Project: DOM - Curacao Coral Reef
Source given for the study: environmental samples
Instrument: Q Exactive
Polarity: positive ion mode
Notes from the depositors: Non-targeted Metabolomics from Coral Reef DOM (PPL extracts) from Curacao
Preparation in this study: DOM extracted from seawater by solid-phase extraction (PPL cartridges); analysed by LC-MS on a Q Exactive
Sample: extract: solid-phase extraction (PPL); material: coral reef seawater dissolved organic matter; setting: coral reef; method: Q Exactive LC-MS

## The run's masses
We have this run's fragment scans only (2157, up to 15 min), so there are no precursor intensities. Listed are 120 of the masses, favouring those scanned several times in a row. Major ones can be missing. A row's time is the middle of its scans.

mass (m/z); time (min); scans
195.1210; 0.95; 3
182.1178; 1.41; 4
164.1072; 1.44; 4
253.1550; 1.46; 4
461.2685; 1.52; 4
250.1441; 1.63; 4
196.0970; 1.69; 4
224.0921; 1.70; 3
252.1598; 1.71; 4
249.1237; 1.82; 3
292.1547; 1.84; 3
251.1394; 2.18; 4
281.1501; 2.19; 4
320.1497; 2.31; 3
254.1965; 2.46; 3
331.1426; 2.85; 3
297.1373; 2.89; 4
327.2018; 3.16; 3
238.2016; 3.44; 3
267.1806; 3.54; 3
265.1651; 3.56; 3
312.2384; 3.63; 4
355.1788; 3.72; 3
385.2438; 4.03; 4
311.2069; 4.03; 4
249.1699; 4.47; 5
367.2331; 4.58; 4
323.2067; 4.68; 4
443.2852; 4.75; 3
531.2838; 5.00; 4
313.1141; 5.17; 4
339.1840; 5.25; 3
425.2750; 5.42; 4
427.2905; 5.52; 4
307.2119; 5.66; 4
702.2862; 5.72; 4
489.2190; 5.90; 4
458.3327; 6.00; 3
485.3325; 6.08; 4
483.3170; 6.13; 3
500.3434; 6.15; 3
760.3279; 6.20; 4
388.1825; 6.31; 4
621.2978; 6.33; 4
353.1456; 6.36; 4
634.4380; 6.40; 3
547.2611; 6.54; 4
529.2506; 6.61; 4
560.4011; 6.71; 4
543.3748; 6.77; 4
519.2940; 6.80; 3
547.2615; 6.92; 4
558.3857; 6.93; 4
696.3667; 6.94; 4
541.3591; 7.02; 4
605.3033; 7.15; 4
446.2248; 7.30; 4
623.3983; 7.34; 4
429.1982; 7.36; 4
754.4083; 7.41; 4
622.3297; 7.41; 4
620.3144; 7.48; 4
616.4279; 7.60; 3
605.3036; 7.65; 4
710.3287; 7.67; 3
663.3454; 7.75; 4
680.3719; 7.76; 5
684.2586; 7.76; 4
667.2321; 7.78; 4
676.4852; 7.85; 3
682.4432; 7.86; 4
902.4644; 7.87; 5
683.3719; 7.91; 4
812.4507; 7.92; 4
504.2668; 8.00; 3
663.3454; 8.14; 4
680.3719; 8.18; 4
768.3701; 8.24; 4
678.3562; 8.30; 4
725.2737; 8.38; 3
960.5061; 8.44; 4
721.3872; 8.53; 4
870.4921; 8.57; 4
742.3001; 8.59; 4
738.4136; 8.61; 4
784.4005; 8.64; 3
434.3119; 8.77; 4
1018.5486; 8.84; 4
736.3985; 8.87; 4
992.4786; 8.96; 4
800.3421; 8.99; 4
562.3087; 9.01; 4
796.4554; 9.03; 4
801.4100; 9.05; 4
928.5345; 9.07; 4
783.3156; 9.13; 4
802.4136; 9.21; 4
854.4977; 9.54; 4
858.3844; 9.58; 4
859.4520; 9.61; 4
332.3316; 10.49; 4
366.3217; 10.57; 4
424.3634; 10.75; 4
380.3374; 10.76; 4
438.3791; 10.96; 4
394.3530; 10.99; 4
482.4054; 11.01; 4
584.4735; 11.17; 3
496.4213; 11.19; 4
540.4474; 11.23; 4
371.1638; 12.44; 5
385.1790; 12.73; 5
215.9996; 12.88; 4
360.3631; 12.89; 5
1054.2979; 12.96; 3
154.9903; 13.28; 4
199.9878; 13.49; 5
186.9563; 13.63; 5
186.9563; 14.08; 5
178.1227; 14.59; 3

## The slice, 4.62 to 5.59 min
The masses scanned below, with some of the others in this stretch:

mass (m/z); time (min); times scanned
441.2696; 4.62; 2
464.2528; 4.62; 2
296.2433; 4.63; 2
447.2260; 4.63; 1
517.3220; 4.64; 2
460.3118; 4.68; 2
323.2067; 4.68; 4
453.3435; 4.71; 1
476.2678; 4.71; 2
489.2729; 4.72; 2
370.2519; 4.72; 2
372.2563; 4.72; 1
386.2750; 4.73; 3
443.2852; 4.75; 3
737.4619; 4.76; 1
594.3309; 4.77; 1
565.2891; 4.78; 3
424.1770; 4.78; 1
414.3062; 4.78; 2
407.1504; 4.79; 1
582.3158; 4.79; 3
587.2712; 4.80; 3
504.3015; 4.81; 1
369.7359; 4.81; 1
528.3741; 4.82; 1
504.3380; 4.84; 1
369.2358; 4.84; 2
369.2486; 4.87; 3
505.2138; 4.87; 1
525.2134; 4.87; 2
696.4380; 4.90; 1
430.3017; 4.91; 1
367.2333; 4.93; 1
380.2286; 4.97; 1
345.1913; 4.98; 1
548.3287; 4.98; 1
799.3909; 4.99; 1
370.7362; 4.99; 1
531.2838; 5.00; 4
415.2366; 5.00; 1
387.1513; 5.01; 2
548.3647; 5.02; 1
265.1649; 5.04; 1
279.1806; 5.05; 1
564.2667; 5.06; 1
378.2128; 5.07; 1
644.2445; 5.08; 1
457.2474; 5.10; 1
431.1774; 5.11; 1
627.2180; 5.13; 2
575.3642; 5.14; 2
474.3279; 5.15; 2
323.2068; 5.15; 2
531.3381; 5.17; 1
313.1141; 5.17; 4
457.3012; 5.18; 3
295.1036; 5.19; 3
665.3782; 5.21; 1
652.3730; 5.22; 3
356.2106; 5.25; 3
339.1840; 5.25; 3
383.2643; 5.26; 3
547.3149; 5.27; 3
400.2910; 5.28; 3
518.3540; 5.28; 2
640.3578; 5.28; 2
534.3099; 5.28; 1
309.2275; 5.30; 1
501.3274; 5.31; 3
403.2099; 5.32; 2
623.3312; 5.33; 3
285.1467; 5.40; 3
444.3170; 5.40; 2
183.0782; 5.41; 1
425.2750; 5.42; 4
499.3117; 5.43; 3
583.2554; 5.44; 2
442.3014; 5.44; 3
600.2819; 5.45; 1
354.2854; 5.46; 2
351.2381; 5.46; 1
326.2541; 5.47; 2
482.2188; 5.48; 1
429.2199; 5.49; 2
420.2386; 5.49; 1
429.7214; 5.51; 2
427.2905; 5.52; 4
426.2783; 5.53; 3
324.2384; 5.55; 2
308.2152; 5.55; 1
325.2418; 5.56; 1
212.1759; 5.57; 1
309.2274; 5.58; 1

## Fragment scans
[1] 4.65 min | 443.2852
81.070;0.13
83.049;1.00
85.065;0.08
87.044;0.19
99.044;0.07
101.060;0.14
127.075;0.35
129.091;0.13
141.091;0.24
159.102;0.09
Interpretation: Ion formula probably C20H43O10+. (p = 0.61).
Assigned peaks:
m/z 159.102 C8H15O3+
m/z 141.091 C8H13O2+
m/z 129.091 C7H13O2+
m/z 127.075 C7H11O2+
m/z 101.060 C5H9O2+
m/z 99.044 C5H7O2+
m/z 87.044 C4H7O2+
m/z 85.065 C5H9O+
m/z 83.049 C5H7O+
m/z 81.070 C6H9+

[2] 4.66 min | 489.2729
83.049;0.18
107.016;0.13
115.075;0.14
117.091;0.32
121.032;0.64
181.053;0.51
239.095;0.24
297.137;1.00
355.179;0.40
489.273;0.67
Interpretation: Small ions: 117.091 C6H13O2+, 115.075 C6H11O2+, 83.049 C5H7O+. Candidate ion formulas, none certain: C21H45O10S+, score 0.15.

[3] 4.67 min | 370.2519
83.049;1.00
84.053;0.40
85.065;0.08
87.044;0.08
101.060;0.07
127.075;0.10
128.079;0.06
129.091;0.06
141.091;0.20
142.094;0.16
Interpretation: C17H37O8+; most likely C17H36O8 as [M+H]+. No structure assigned. What was isolated is the M+1 isotope of that ion. (p = 0.81)

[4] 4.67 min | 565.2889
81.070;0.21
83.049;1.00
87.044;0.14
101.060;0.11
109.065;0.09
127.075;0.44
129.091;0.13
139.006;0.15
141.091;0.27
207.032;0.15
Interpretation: Small ions: 141.091 C8H13O2+, 129.091 C7H13O2+, 127.075 C7H11O2+, 109.065 C7H9O+, 101.060 C5H9O2+, 87.044 C4H7O2+, 83.049 C5H7O+, 81.070 C6H9+.

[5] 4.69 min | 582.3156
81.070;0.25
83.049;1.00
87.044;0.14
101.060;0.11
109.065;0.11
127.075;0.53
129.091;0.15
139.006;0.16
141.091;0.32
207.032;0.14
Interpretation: Ion formula probably C23H52NO13S+. (p = 0.59).
Assigned peaks:
m/z 207.032 C7H11O5S+
m/z 141.091 C8H13O2+
m/z 139.006 C3H7O4S+
m/z 129.091 C7H13O2+
m/z 127.075 C7H11O2+
m/z 109.065 C7H9O+
m/z 101.060 C5H9O2+
m/z 87.044 C4H7O2+
m/z 83.049 C5H7O+
m/z 81.070 C6H9+

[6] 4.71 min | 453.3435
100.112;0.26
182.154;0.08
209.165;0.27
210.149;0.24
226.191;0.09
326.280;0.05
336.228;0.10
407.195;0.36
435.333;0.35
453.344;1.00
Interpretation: Composition C24H45N4O4+; not identified further. (p = 1.00). Likely class: Lactams.
Assigned peaks:
m/z 453.344 C24H45N4O4+ (precursor)
m/z 435.333 C24H43N4O3+
m/z 336.228 C18H30N3O3+
m/z 326.280 C18H36N3O2+
m/z 226.191 C12H24N3O+
m/z 210.149 C12H20NO2+
m/z 209.165 C12H21N2O+
m/z 182.154 C11H20NO+
m/z 100.112 C6H14N+

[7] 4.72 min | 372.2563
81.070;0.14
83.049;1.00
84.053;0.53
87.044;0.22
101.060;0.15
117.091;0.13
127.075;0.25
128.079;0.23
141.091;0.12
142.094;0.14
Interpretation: Small ions: 141.091 C8H13O2+, 127.075 C7H11O2+, 117.091 C6H13O2+, 101.060 C5H9O2+, 87.044 C4H7O2+, 83.049 C5H7O+, 81.070 C6H9+.

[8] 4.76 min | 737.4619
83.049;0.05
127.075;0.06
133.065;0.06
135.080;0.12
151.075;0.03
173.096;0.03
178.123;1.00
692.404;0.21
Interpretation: Mass differences fit C2H7N to 692.404. Small ions: 135.080 C9H11O+, 127.075 C7H11O2+, 83.049 C5H7O+.

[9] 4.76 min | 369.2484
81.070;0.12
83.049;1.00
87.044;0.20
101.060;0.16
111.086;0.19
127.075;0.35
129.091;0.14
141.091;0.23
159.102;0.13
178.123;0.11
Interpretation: C17H37O8+; most likely C17H36O8 as [M+H]+. No structure assigned. (p = 0.80).
Assigned peaks:
m/z 159.102 C8H15O3+
m/z 141.091 C8H13O2+
m/z 129.091 C7H13O2+
m/z 127.075 C7H11O2+
m/z 101.060 C5H9O2+
m/z 87.044 C4H7O2+
m/z 83.049 C5H7O+
m/z 81.070 C6H9+

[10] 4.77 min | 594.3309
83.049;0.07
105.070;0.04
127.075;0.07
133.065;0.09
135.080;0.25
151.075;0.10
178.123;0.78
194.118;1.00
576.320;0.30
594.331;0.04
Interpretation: Mass differences fit H2O to 576.320. Candidate ion formulas, none certain: C30H49N3O7P+, score 0.84; C28H52NO10S+, score 0.11. Top candidate: [M+H]+ of C30H48N3O7P. Under C30H49N3O7P+: peaks explained: 576.320 C30H47N3O6P+, 194.118 C11H16NO2+, 178.123 C11H16NO+, 151.075 C9H11O2+, 135.080 C9H11O+, 133.065 C9H9O+, 127.075 C7H11O2+, 105.070 C8H9+, 83.049 C5H7O+.

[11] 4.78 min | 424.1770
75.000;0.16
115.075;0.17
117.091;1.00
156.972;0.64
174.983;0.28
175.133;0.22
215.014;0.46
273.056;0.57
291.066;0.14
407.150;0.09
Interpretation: Small ions: 117.091 C6H13O2+, 115.075 C6H11O2+.

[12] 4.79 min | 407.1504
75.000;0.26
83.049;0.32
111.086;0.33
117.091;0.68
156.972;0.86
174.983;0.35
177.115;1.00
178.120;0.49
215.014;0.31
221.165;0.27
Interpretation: Small ions: 117.091 C6H13O2+, 83.049 C5H7O+.

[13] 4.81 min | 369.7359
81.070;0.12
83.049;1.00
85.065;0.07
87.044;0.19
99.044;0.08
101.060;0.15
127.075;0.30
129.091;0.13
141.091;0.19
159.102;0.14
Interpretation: Small ions: 159.102 C8H15O3+, 141.091 C8H13O2+, 129.091 C7H13O2+, 127.075 C7H11O2+, 101.060 C5H9O2+, 99.044 C5H7O2+, 87.044 C4H7O2+, 85.065 C5H9O+, 83.049 C5H7O+, 81.070 C6H9+.

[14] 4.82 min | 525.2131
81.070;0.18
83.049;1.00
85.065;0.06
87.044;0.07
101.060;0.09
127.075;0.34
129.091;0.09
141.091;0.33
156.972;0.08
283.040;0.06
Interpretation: Small ions: 141.091 C8H13O2+, 129.091 C7H13O2+, 127.075 C7H11O2+, 101.060 C5H9O2+, 87.044 C4H7O2+, 85.065 C5H9O+, 83.049 C5H7O+, 81.070 C6H9+.

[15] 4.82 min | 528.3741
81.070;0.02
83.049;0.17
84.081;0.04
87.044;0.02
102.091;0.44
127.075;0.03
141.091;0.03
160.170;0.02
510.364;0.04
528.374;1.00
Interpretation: Candidate ion formulas, none certain: C25H54NO10+, score 0.81. Under C25H54NO10+: assigned ions: 510.364 C25H52NO9+, 160.170 C9H22NO+, 141.091 C8H13O2+, 127.075 C7H11O2+, 102.091 C5H12NO+, 87.044 C4H7O2+, 84.081 C5H10N+, 83.049 C5H7O+, 81.070 C6H9+.

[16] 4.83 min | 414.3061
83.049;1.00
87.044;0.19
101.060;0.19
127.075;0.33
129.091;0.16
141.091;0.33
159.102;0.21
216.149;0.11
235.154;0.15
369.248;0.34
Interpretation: Ion formula probably C19H44NO8+. (p = 0.59).
Assigned peaks:
m/z 369.248 C17H37O8+
m/z 159.102 C8H15O3+
m/z 141.091 C8H13O2+
m/z 129.091 C7H13O2+
m/z 127.075 C7H11O2+
m/z 101.060 C5H9O2+
m/z 87.044 C4H7O2+
m/z 83.049 C5H7O+

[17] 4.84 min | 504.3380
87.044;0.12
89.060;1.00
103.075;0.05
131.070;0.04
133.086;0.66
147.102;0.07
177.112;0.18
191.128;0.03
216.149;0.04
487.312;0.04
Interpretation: [M+NH4]+ of C22H46O11; best candidate, uncertain: CCOCCOCCOCCOCCOCCOCCOCCOCCOCCOCCO. (p = 0.62).
Assigned peaks:
m/z 487.312 C22H47O11+
m/z 177.112 C8H17O4+
m/z 147.102 C7H15O3+
m/z 133.086 C6H13O3+
m/z 131.070 C6H11O3+
m/z 103.075 C5H11O2+
m/z 89.060 C4H9O2+
m/z 87.044 C4H7O2+
Candidates for C22H46O11 [M+NH4]+, with the chance of each:
CCOCCOCCOCCOCCOCCOCCOCCOCCOCCOCCO, p=0.62
OCCOCCOCCOCCOCCCCOCCOCCOCCOCCOCCO, p=0.03
other, p=0.35

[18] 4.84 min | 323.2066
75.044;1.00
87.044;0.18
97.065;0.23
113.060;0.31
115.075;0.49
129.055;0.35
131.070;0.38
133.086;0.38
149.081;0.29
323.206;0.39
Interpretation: Ion formula probably C15H31O7+. (p = 0.82).
Assigned peaks:
m/z 323.206 C15H31O7+ (precursor)
m/z 149.081 C6H13O4+
m/z 133.086 C6H13O3+
m/z 131.070 C6H11O3+
m/z 129.055 C6H9O3+
m/z 115.075 C6H11O2+
m/z 113.060 C6H9O2+
m/z 97.065 C6H9O+
m/z 87.044 C4H7O2+
m/z 75.044 C3H7O2+

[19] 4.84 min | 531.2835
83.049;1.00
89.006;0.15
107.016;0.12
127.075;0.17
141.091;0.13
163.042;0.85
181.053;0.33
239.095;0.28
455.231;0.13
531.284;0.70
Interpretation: Candidate ion formulas, none certain: C23H47O11S+, score 0.53; C25H44N2O8P+, score 0.47. Top candidate: [M+H]+ of C23H46O11S. Under C23H47O11S+: assigned product ions: 455.231 C20H39O9S+, 239.095 C9H19O5S+, 181.053 C6H13O4S+, 163.042 C6H11O3S+, 141.091 C8H13O2+, 127.075 C7H11O2+, 107.016 C3H7O2S+, 89.006 C3H5OS+, 83.049 C5H7O+.

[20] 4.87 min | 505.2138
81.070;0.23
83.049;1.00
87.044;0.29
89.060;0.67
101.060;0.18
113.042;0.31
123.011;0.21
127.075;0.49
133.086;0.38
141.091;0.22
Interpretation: Small ions: 141.091 C8H13O2+, 133.086 C6H13O3+, 127.075 C7H11O2+, 101.060 C5H9O2+, 89.060 C4H9O2+, 87.044 C4H7O2+, 83.049 C5H7O+, 81.070 C6H9+. Commonly read as 133.086 (polyethylene glycol unit), 89.060 (polyethylene glycol unit), though other structures fit. Candidate ion formulas, none certain: C20H41O10S2+, score 0.11.

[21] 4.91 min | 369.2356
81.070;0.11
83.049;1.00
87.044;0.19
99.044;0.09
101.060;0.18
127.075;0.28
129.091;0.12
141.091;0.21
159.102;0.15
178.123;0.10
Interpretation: Small ions: 159.102 C8H15O3+, 141.091 C8H13O2+, 129.091 C7H13O2+, 127.075 C7H11O2+, 101.060 C5H9O2+, 99.044 C5H7O2+, 87.044 C4H7O2+, 83.049 C5H7O+, 81.070 C6H9+.

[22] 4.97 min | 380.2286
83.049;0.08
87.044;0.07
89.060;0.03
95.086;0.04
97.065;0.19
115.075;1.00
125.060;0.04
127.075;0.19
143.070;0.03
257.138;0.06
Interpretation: C17H34NO8+; most likely C17H30O8 as [M+NH4]+. No structure assigned. (p = 0.83).
Assigned peaks:
m/z 127.075 C7H11O2+
m/z 125.060 C7H9O2+
m/z 115.075 C6H11O2+
m/z 97.065 C6H9O+
m/z 95.086 C7H11+
m/z 87.044 C4H7O2+
m/z 83.049 C5H7O+

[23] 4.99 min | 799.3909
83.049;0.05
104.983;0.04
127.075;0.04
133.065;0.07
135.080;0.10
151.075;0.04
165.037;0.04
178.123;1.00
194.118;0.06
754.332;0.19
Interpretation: Mass differences fit C2H7N to 754.332. Small ions: 135.080 C9H11O+, 83.049 C5H7O+.

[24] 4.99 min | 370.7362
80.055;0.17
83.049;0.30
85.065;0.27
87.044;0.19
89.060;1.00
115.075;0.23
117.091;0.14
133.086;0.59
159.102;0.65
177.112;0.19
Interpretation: Small ions: 159.102 C8H15O3+, 133.086 C6H13O3+, 117.091 C6H13O2+, 115.075 C6H11O2+, 89.060 C4H9O2+, 87.044 C4H7O2+, 85.065 C5H9O+, 83.049 C5H7O+. Commonly read as 133.086 (polyethylene glycol unit), 89.060 (polyethylene glycol unit), though other structures fit.

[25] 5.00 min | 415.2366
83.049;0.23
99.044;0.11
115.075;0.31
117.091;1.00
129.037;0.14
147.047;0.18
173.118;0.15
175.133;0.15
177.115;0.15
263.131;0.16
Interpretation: Small ions: 173.118 C9H17O3+, 117.091 C6H13O2+, 115.075 C6H11O2+, 99.044 C5H7O2+, 83.049 C5H7O+.

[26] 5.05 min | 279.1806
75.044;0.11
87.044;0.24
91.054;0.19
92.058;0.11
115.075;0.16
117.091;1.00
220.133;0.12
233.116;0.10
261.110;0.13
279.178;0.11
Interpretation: Ion formula probably C13H27O6+. (p = 0.72).
Assigned peaks:
m/z 279.178 C13H27O6+ (precursor)
m/z 117.091 C6H13O2+
m/z 115.075 C6H11O2+
m/z 91.054 C7H7+
m/z 87.044 C4H7O2+
m/z 75.044 C3H7O2+

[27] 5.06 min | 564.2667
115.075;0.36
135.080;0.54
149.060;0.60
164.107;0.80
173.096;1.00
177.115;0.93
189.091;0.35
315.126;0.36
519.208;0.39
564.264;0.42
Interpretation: Mass differences fit C2H7N to 519.208. Candidate ion formulas, none certain: C26H46NO8S2+, score 0.79. Top candidate: [M+H]+ of C26H45NO8S2. Under C26H46NO8S2+: fragments: 519.208 C24H39O8S2+, 315.126 C15H23O5S+, 189.091 C12H13O2+, 173.096 C12H13O+, 164.107 C10H14NO+, 149.060 C9H9O2+, 135.080 C9H11O+, 115.075 C6H11O2+.

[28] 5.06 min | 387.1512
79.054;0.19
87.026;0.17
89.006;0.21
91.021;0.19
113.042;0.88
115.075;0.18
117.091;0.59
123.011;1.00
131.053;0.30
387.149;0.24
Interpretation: Small ions: 117.091 C6H13O2+, 115.075 C6H11O2+, 79.054 C6H7+. Candidate ion formulas, none certain: C15H31O7S2+, score 0.19.

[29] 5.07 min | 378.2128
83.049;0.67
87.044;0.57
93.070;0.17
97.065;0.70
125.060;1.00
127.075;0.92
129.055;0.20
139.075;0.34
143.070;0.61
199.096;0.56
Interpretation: Tentatively C(OCC(COCC1CO1)(COCC1CO1)COCC1CO1)C1CO1 or a related isomer (C17H28O8, [M+NH4]+). (p = 0.51).
Assigned peaks:
m/z 199.096 C10H15O4+
m/z 143.070 C7H11O3+
m/z 139.075 C8H11O2+
m/z 129.055 C6H9O3+
m/z 127.075 C7H11O2+
m/z 125.060 C7H9O2+
m/z 97.065 C6H9O+
m/z 93.070 C7H9+
m/z 87.044 C4H7O2+
m/z 83.049 C5H7O+
Candidates for C17H28O8 [M+NH4]+, with the chance of each:
C(OCC(COCC1CO1)(COCC1CO1)COCC1CO1)C1CO1, p=0.18
other, p=0.82

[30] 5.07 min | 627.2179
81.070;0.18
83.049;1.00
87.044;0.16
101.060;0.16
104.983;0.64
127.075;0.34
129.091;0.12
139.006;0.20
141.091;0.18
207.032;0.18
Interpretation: Small ions: 141.091 C8H13O2+, 129.091 C7H13O2+, 127.075 C7H11O2+, 101.060 C5H9O2+, 87.044 C4H7O2+, 83.049 C5H7O+, 81.070 C6H9+.

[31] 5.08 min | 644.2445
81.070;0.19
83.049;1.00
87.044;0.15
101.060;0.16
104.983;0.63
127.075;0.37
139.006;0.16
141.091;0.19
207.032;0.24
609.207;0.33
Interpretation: Mass differences fit H2O + NH3 to 609.207. Small ions: 141.091 C8H13O2+, 127.075 C7H11O2+, 101.060 C5H9O2+, 87.044 C4H7O2+, 83.049 C5H7O+, 81.070 C6H9+.

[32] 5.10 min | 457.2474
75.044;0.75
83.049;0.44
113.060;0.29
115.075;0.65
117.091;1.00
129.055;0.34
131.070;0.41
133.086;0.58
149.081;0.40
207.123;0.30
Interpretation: Small ions: 149.081 C6H13O4+, 133.086 C6H13O3+, 131.070 C6H11O3+, 129.055 C6H9O3+, 117.091 C6H13O2+, 115.075 C6H11O2+, 113.060 C6H9O2+, 83.049 C5H7O+, 75.044 C3H7O2+. Commonly read as 133.086 (polyethylene glycol unit), though other structures fit. Candidate ion formulas, none certain: C20H41O9S+, score 0.15.

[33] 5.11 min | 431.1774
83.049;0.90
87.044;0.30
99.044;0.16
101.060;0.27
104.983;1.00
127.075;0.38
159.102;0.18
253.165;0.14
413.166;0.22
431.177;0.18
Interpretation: Mass differences fit H2O to 413.166. Small ions: 159.102 C8H15O3+, 127.075 C7H11O2+, 101.060 C5H9O2+, 99.044 C5H7O2+, 87.044 C4H7O2+, 83.049 C5H7O+.

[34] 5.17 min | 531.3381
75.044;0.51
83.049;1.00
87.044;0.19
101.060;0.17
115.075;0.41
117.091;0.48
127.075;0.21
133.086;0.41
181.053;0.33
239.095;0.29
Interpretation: Ion formula probably C24H51O12+. (p = 0.51).
Assigned peaks:
m/z 133.086 C6H13O3+
m/z 127.075 C7H11O2+
m/z 117.091 C6H13O2+
m/z 115.075 C6H11O2+
m/z 101.060 C5H9O2+
m/z 87.044 C4H7O2+
m/z 83.049 C5H7O+
m/z 75.044 C3H7O2+

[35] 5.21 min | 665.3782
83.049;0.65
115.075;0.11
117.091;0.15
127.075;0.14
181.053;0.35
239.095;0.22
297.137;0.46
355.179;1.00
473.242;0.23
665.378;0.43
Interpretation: Small ions: 127.075 C7H11O2+, 117.091 C6H13O2+, 115.075 C6H11O2+, 83.049 C5H7O+. Candidate ion formulas, none certain: C29H61O14S+, score 0.12.

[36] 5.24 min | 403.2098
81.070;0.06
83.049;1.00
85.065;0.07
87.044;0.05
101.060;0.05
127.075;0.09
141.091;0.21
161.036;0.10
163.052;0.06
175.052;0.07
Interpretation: Ion formula probably C17H36ClO8+. (p = 0.61).
Assigned peaks:
m/z 175.052 C8H12ClO2+
m/z 163.052 C7H12ClO2+
m/z 161.036 C7H10ClO2+
m/z 141.091 C8H13O2+
m/z 127.075 C7H11O2+
m/z 101.060 C5H9O2+
m/z 87.044 C4H7O2+
m/z 85.065 C5H9O+
m/z 83.049 C5H7O+
m/z 81.070 C6H9+
Candidates for C17H35ClO8 [M+H]+, with the chance of each:
CC(O)COCC(COCC(C)O)(COCC(C)O)COCC(O)CCl (in silico), p=0.10
other, p=0.90

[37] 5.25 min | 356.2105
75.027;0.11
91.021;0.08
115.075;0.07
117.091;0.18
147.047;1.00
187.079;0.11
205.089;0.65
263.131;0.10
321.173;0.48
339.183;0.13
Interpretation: C15H34NO6S+; most likely C15H30O6S as [M+NH4]+. No structure assigned. (p = 0.82).
Assigned peaks:
m/z 339.183 C15H31O6S+
m/z 321.173 C15H29O5S+
m/z 263.131 C12H23O4S+
m/z 187.079 C9H15O2S+
m/z 147.047 C6H11O2S+
m/z 117.091 C6H13O2+
m/z 115.075 C6H11O2+
m/z 91.021 C3H7OS+
m/z 75.027 C3H7S+

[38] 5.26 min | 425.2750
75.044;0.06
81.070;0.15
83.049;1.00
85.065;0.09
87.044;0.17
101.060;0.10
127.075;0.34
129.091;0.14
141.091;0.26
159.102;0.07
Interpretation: Ion formula probably C20H41O9+. (p = 0.66).
Assigned peaks:
m/z 159.102 C8H15O3+
m/z 141.091 C8H13O2+
m/z 129.091 C7H13O2+
m/z 127.075 C7H11O2+
m/z 101.060 C5H9O2+
m/z 87.044 C4H7O2+
m/z 85.065 C5H9O+
m/z 83.049 C5H7O+
m/z 81.070 C6H9+
m/z 75.044 C3H7O2+

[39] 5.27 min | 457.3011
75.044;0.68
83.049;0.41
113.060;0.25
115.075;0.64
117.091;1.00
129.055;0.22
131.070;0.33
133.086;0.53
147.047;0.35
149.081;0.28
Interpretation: C21H45O10+; most likely C21H44O10 as [M+H]+. No structure assigned. (p = 0.89).
Assigned peaks:
m/z 149.081 C6H13O4+
m/z 133.086 C6H13O3+
m/z 131.070 C6H11O3+
m/z 129.055 C6H9O3+
m/z 117.091 C6H13O2+
m/z 115.075 C6H11O2+
m/z 113.060 C6H9O2+
m/z 83.049 C5H7O+
m/z 75.044 C3H7O2+

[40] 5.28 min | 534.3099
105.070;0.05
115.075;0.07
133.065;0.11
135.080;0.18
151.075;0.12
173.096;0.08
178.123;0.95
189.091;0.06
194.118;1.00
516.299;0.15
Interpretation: Mass differences fit H2O to 516.299. Candidate ion formulas, none certain: C26H48NO8S+, score 0.88; C28H45N3O5P+, score 0.09. Top candidate: [M+H]+ of C26H47NO8S. Under C26H48NO8S+: assigned product ions: 516.299 C26H46NO7S+, 194.118 C11H16NO2+, 189.091 C12H13O2+, 178.123 C11H16NO+, 173.096 C12H13O+, 151.075 C9H11O2+, 135.080 C9H11O+, 133.065 C9H9O+, 115.075 C6H11O2+, 105.070 C8H9+.

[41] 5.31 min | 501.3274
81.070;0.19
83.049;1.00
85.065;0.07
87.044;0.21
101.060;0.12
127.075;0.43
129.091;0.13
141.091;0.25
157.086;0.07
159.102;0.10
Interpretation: Ion formula probably C23H49O11+. This ion alone may not settle the call. (p = 0.80).
Assigned peaks:
m/z 159.102 C8H15O3+
m/z 157.086 C8H13O3+
m/z 141.091 C8H13O2+
m/z 129.091 C7H13O2+
m/z 127.075 C7H11O2+
m/z 101.060 C5H9O2+
m/z 87.044 C4H7O2+
m/z 85.065 C5H9O+
m/z 83.049 C5H7O+
m/z 81.070 C6H9+

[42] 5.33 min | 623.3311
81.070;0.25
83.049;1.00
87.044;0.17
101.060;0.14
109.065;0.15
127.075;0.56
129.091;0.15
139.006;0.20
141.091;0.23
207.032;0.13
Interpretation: Small ions: 141.091 C8H13O2+, 129.091 C7H13O2+, 127.075 C7H11O2+, 109.065 C7H9O+, 101.060 C5H9O2+, 87.044 C4H7O2+, 83.049 C5H7O+, 81.070 C6H9+.

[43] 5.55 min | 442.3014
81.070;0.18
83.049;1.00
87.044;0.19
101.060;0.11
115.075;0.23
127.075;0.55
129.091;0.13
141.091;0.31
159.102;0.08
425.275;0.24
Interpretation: C20H44NO9+; most likely C20H40O9 as [M+NH4]+. No structure assigned. (p = 0.82).
Assigned peaks:
m/z 425.275 C20H41O9+
m/z 159.102 C8H15O3+
m/z 141.091 C8H13O2+
m/z 129.091 C7H13O2+
m/z 127.075 C7H11O2+
m/z 115.075 C6H11O2+
m/z 101.060 C5H9O2+
m/z 87.044 C4H7O2+
m/z 83.049 C5H7O+
m/z 81.070 C6H9+

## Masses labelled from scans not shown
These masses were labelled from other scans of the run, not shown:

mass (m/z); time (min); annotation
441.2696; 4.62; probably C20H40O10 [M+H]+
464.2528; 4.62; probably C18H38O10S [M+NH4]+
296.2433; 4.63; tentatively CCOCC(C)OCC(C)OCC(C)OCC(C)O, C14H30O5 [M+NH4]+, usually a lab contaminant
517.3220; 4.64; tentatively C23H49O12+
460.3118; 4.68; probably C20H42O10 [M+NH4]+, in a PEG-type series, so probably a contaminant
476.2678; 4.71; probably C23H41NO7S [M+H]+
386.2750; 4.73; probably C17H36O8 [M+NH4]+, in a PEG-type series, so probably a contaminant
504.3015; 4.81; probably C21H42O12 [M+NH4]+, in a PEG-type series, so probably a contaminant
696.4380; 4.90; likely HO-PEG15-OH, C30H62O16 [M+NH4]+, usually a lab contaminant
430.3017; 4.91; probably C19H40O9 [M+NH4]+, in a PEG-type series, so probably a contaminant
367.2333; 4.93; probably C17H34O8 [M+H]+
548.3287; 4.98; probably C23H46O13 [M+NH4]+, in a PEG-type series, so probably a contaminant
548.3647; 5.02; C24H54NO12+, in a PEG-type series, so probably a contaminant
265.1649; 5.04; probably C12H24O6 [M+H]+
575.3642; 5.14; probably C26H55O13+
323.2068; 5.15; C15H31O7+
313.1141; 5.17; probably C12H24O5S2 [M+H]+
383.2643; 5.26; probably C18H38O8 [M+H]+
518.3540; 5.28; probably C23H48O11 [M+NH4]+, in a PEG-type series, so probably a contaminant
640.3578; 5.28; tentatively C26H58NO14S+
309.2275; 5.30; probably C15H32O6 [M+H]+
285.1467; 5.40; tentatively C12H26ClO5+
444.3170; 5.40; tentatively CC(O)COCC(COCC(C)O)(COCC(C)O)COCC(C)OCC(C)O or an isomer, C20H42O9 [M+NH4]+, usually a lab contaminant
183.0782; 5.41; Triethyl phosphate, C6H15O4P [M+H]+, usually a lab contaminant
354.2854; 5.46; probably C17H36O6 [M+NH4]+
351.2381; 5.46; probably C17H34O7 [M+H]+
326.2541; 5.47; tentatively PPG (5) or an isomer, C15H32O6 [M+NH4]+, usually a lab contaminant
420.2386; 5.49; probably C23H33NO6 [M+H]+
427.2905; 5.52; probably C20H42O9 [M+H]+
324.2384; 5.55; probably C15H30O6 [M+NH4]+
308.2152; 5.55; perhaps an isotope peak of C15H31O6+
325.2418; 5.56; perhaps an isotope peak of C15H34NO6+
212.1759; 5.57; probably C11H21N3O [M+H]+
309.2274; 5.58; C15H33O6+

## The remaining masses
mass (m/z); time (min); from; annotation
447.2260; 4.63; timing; probably [M+H]+ of the molecule that gives 464.2528 (C18H38O10S)
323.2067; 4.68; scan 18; tentatively C15H31O7+
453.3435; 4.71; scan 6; C24H45N4O4+
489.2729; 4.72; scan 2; no label
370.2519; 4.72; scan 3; perhaps an isotope peak of C17H37O8+
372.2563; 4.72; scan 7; no label
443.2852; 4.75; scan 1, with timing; probably [M+H]+ of the molecule that gives 460.3118 (C20H42O10), in a PEG-type series, so probably a contaminant
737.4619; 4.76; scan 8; no label
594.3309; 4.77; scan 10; no label
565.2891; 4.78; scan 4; no label
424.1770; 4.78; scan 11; no label
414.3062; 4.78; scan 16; tentatively C19H44NO8+
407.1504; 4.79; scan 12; no label
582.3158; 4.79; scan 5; tentatively C23H52NO13S+
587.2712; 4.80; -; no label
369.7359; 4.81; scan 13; no label
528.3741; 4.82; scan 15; no label
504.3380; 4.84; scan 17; tentatively CCOCCOCCOCCOCCOCCOCCOCCOCCOCCOCCO, C22H46O11 [M+NH4]+, usually a lab contaminant
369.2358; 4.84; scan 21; no label
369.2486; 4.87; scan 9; probably C17H36O8 [M+H]+
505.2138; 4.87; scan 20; no label
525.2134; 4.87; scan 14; no label
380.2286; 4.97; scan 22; probably C17H30O8 [M+NH4]+
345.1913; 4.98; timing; probably [M+H-H2O]+ of the molecule that gives 380.2286 (C17H30O8)
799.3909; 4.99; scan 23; no label
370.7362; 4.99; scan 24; no label
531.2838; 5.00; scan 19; no label
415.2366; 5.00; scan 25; no label
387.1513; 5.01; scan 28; no label
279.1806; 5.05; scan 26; tentatively C13H27O6+
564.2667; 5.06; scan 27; no label
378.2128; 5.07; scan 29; tentatively C(OCC(COCC1CO1)(COCC1CO1)COCC1CO1)C1CO1 or an isomer, C17H28O8 [M+NH4]+, usually a lab contaminant
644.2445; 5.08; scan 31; no label
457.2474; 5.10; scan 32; no label
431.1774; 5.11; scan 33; no label
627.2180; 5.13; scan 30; no label
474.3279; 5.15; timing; probably [M+NH4]+ of the molecule that gives 457.3012 (C21H44O10)
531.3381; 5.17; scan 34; tentatively C24H51O12+
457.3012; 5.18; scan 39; probably C21H44O10 [M+H]+
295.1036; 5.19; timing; probably [M+H-H2O]+ of the molecule that gives 313.1141 (C12H24O5S2)
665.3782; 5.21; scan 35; no label
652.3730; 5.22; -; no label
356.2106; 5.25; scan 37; probably C15H30O6S [M+NH4]+
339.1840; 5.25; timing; probably [M+H]+ of the molecule that gives 356.2106 (C15H30O6S)
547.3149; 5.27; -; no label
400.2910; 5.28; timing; probably [M+NH4]+ of the molecule that gives 383.2643 (C18H38O8)
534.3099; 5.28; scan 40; no label
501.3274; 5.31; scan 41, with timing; probably [M+H]+ of the molecule that gives 518.3540 (C23H48O11), in a PEG-type series, so probably a contaminant
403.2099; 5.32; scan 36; tentatively C17H36ClO8+
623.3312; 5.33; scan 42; no label
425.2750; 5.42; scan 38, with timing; probably [M+H]+ of the molecule that gives 442.3014 (C20H40O9)
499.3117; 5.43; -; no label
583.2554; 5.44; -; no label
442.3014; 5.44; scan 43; probably C20H40O9 [M+NH4]+
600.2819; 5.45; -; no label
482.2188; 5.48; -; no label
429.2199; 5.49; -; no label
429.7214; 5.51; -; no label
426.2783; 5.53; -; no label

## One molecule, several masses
- At 4.62 min, 2 masses probably come from one molecule, C18H38O10S: 464.2528 [M+NH4]+ and 447.2260 [M+H]+.
- At 4.68 min, 2 masses probably come from one molecule, C20H42O10, in a PEG-type series, so probably a contaminant: 460.3118 [M+NH4]+ and 443.2852 [M+H]+.
- At 4.97 min, 2 masses probably come from one molecule, C17H30O8: 380.2286 [M+NH4]+ and 345.1913 [M+H-H2O]+.
- At 5.17 min, 2 masses probably come from one molecule, C12H24O5S2: 313.1141 [M+H]+ and 295.1036 [M+H-H2O]+.
- At 5.18 min, 2 masses probably come from one molecule, C21H44O10: 457.3012 [M+H]+ and 474.3279 [M+NH4]+.
- At 5.25 min, 2 masses probably come from one molecule, C15H30O6S: 356.2106 [M+NH4]+ and 339.1840 [M+H]+.
- At 5.26 min, 2 masses probably come from one molecule, C18H38O8: 383.2643 [M+H]+ and 400.2910 [M+NH4]+.
- At 5.28 min, 2 masses probably come from one molecule, C23H48O11, in a PEG-type series, so probably a contaminant: 518.3540 [M+NH4]+ and 501.3274 [M+H]+.
- At 5.44 min, 2 masses probably come from one molecule, C20H40O9: 442.3014 [M+NH4]+ and 425.2750 [M+H]+.